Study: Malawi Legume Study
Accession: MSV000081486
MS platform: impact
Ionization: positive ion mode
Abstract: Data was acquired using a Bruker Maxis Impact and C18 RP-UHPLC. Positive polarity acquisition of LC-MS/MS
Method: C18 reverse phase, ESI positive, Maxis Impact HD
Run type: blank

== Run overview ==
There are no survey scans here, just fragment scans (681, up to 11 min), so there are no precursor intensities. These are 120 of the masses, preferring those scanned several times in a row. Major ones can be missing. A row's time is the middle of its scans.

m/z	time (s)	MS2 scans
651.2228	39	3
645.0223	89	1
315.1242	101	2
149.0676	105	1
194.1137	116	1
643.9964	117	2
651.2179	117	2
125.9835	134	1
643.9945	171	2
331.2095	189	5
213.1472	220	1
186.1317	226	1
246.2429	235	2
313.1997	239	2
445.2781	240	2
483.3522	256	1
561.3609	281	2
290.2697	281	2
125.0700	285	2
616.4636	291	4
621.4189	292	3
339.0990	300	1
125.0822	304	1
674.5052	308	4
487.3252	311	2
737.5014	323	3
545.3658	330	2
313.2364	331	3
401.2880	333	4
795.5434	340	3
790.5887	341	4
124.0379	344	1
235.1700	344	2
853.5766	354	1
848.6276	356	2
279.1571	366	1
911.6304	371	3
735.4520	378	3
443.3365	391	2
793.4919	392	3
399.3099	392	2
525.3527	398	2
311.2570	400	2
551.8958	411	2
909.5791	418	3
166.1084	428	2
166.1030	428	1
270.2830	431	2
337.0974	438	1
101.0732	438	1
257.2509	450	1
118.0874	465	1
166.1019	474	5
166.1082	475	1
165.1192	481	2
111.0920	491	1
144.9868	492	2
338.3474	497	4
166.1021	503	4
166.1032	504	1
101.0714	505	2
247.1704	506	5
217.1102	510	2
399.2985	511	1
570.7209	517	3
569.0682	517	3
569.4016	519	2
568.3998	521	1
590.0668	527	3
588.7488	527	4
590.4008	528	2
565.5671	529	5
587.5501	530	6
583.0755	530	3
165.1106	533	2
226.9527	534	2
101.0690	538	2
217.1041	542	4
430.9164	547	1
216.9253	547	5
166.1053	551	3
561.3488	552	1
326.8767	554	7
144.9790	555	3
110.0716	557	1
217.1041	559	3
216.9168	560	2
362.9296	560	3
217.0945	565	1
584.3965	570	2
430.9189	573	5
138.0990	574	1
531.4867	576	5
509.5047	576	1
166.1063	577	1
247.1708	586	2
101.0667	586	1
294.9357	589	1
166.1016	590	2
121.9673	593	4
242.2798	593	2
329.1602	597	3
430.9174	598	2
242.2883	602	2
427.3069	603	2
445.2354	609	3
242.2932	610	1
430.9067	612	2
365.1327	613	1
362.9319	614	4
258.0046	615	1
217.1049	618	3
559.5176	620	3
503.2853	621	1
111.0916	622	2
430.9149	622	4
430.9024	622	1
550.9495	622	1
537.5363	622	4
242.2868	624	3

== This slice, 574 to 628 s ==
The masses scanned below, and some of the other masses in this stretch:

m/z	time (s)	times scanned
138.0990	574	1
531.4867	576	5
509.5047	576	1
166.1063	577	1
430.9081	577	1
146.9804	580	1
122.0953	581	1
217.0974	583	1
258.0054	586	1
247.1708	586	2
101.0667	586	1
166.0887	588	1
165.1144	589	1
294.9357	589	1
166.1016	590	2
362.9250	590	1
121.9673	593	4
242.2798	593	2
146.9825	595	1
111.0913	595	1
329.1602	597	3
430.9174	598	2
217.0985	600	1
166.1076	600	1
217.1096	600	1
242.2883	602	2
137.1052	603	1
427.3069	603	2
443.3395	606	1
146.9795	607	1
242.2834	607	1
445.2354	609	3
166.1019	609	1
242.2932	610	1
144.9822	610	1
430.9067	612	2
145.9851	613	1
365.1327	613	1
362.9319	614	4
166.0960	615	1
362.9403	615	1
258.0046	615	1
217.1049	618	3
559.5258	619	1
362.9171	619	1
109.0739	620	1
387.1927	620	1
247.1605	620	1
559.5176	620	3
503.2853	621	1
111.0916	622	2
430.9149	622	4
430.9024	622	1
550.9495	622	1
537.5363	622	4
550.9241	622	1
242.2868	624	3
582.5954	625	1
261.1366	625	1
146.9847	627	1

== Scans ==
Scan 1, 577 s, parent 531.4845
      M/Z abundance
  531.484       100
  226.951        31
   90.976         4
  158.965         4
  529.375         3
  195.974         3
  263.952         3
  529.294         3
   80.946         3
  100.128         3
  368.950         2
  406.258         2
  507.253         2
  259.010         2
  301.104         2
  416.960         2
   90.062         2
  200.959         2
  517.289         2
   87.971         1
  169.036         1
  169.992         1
Ion formula C32H64N2NaO2+; adduct and structure open. Another ion of the same compound would help confirm this.

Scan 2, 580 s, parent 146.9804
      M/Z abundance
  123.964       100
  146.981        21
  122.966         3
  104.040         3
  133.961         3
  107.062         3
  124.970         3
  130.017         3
Likely inorganic or metal-containing ion. Estimated probability 0.80.

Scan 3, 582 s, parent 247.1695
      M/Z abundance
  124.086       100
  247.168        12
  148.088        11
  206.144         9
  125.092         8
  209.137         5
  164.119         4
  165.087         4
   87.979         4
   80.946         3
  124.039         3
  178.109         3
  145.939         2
Ion formula probably C16H23O2+. A better scan would help confirm this. Some main peaks are unassigned, so the spectrum may be mixed.

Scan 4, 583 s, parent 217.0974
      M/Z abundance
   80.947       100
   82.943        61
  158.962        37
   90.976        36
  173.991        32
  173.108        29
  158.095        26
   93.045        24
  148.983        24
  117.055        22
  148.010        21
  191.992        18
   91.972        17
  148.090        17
Neutral losses: CO2 to 173.108.

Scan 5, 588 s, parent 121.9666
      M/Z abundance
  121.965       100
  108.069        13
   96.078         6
Likely inorganic or metal-containing ion. A better scan would help confirm this. Estimated probability 0.58.

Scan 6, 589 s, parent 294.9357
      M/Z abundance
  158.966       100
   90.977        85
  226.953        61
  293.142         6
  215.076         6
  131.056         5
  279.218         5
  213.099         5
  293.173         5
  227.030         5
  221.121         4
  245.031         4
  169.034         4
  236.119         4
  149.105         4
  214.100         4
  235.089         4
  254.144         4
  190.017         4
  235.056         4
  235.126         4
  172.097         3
Likely salt cluster ion. Estimated probability 0.80.

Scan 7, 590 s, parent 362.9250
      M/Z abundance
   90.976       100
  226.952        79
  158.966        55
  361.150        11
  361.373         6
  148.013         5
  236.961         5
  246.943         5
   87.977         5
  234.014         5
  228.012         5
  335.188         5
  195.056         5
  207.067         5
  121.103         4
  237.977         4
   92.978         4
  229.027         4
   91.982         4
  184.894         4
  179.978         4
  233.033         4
Likely salt cluster ion. Estimated probability 0.80.

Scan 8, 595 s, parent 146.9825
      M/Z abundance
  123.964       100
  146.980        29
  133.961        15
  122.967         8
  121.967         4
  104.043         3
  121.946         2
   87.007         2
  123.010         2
Likely inorganic or metal-containing ion. Estimated probability 0.80.

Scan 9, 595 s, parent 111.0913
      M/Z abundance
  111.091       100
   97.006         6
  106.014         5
Ion formula probably C6H11N2+. A better scan would help confirm this.

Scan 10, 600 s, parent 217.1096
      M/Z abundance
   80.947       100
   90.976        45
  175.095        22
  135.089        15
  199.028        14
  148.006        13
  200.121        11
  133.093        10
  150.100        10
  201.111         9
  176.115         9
Likely inorganic or metal-containing ion. A better scan would help confirm this. Estimated probability 0.55.

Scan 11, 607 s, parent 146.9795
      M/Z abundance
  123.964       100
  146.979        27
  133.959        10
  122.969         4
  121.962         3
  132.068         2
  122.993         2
Likely inorganic or metal-containing ion. Estimated probability 0.80.

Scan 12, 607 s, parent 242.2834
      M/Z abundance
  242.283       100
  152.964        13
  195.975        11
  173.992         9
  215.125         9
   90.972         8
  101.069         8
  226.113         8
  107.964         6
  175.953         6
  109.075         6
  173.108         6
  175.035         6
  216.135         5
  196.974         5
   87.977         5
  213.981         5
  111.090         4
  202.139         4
Ion formula probably C16H36N+. A better scan would help confirm this.

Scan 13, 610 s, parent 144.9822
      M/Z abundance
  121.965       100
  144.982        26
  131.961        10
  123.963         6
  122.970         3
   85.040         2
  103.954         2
Likely inorganic or metal-containing ion. Estimated probability 0.80.

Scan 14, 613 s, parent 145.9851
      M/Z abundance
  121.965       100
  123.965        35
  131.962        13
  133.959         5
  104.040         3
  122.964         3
Likely inorganic or metal-containing ion. Estimated probability 0.80.

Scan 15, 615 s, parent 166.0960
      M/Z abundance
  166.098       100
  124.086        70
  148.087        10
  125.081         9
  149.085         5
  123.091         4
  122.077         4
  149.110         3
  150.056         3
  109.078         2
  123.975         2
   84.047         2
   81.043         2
Neutral losses: C2H2O to 124.086. Fragments with one fitting formula: 123.091 C7H11N2+.

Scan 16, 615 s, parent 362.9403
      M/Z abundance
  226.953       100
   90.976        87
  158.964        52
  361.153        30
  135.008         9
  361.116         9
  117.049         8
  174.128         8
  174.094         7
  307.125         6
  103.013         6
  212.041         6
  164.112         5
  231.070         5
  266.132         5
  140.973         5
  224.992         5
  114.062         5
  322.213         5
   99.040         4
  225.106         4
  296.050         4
Likely inorganic or metal-containing ion. Estimated probability 0.80.

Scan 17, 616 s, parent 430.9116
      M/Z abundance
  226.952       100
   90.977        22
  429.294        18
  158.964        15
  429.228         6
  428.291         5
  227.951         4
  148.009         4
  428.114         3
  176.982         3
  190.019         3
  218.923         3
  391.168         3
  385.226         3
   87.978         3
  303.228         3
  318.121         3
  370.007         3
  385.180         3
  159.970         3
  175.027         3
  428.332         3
Likely salt cluster ion. A better scan would help confirm this. Estimated probability 0.62.

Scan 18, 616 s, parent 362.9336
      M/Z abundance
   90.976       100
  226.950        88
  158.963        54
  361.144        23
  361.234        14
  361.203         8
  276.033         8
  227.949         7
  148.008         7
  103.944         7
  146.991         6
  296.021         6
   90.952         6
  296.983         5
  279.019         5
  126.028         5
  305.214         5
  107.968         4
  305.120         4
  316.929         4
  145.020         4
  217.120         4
Likely inorganic or metal-containing ion. Estimated probability 0.80.

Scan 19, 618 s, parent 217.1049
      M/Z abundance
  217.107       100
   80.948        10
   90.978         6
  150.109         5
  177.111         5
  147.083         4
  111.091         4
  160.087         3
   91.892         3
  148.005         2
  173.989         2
Likely inorganic or metal-containing ion. A better scan would help confirm this. Estimated probability 0.72.

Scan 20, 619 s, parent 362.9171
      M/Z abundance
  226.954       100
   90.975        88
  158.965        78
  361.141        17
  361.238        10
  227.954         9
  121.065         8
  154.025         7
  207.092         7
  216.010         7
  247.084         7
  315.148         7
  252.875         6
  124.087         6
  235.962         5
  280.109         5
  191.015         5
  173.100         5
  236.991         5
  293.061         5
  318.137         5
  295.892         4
Likely inorganic or metal-containing ion. Estimated probability 0.80.

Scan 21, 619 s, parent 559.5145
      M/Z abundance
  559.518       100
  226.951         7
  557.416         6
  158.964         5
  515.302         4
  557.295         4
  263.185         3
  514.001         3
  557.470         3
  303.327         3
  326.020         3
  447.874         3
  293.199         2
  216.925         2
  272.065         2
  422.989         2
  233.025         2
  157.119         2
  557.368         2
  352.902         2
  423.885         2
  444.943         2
Ion formula probably C34H68N2NaO2+. Another ion of the same compound would help confirm this.

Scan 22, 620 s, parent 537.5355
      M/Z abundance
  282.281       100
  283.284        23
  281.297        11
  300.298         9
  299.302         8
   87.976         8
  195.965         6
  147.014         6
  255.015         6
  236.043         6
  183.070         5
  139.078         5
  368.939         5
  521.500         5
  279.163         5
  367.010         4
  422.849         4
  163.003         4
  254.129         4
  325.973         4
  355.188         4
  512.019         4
Ion C34H69N2O2+, likely [M+H]+ of C34H68N2O2; structure open. Estimated probability 0.74.
Possible structures for C34H68N2O2 [M+H]+ (probability):
- N-[2-(hexadecanoylamino)ethyl]hexadecanamide, CCCCCCCCCCCCCCCC(=O)NCCNC(=O)CCCCCCCCCCCCCCC 29%
- 2-hexyl-N-[2-(2-hexyldecanoylamino)ethyl]decanamide, CCCCCCCCC(CCCCCC)C(=O)NCCNC(=O)C(CCCCCC)CCCCCCCC 4%
- other 67%
Fragment ions:
- 521.500 C33H65N2O2+ (CH4 lost)
- 282.281 C18H36NO+
- 281.297 C18H37N2+

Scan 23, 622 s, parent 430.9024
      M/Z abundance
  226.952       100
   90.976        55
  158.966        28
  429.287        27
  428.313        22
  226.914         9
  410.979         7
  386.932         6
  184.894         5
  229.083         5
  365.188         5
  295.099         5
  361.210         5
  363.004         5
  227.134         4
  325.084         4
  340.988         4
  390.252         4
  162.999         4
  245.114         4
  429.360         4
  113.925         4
Likely inorganic or metal-containing ion. Estimated probability 0.80.

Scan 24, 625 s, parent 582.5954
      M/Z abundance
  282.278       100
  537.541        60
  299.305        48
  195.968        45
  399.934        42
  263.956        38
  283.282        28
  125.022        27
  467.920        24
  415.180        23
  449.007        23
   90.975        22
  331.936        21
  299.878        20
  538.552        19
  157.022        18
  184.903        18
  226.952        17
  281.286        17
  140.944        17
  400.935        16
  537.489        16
Ion formula probably C36H76N3O2+. A better scan would help confirm this.

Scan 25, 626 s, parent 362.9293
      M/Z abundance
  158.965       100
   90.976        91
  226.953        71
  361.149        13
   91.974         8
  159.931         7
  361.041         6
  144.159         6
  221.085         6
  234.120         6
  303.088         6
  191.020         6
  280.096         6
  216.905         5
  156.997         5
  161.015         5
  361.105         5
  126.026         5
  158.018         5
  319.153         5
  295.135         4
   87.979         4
Likely salt cluster ion. Estimated probability 0.80.

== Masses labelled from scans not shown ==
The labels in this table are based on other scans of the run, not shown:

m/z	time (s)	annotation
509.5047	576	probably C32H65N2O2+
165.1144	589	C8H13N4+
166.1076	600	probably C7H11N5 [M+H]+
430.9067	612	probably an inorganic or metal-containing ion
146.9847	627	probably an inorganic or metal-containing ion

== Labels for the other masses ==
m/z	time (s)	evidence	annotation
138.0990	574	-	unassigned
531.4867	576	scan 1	probably C32H64N2NaO2+
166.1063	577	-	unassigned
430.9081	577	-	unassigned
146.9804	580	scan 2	probably an inorganic or metal-containing ion
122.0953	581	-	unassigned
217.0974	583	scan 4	unassigned
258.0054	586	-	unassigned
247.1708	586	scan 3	tentatively C16H23O2+ (the spectrum may be mixed)
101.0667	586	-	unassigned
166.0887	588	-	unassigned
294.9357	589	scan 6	probably a salt cluster ion
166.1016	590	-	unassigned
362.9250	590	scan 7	probably a salt cluster ion
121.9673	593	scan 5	probably an inorganic or metal-containing ion
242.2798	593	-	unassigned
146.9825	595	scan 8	probably an inorganic or metal-containing ion
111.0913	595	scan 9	tentatively C6H11N2+
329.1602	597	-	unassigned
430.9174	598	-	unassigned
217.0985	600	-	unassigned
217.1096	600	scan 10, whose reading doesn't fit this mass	unassigned
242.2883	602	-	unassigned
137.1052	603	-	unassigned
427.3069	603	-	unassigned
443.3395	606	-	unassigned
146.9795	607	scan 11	probably an inorganic or metal-containing ion
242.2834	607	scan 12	tentatively C16H36N+
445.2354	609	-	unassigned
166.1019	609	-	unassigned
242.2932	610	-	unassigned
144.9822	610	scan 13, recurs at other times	probably an inorganic or metal-containing ion (perhaps background, or a peak's tail)
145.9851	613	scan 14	probably an inorganic or metal-containing ion
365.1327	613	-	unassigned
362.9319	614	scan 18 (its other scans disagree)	probably an inorganic or metal-containing ion
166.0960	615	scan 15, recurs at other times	unassigned (perhaps background, or a peak's tail)
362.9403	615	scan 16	probably an inorganic or metal-containing ion
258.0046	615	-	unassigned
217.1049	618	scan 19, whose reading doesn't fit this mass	unassigned
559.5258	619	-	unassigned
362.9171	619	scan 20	probably an inorganic or metal-containing ion
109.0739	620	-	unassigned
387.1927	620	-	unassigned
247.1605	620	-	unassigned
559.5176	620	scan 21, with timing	probably [M+Na]+ of the molecule that gives 537.5363 (C34H68N2O2)
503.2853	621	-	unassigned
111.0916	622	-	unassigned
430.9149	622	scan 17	probably a salt cluster ion
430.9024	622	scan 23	probably an inorganic or metal-containing ion
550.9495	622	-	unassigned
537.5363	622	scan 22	probably C34H68N2O2 [M+H]+
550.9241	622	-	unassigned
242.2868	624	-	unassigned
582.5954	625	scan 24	tentatively C36H76N3O2+
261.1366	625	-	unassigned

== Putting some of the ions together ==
- At 622 s, 2 masses probably come from one molecule, C34H68N2O2: 537.5363 [M+H]+ and 559.5176 [M+Na]+.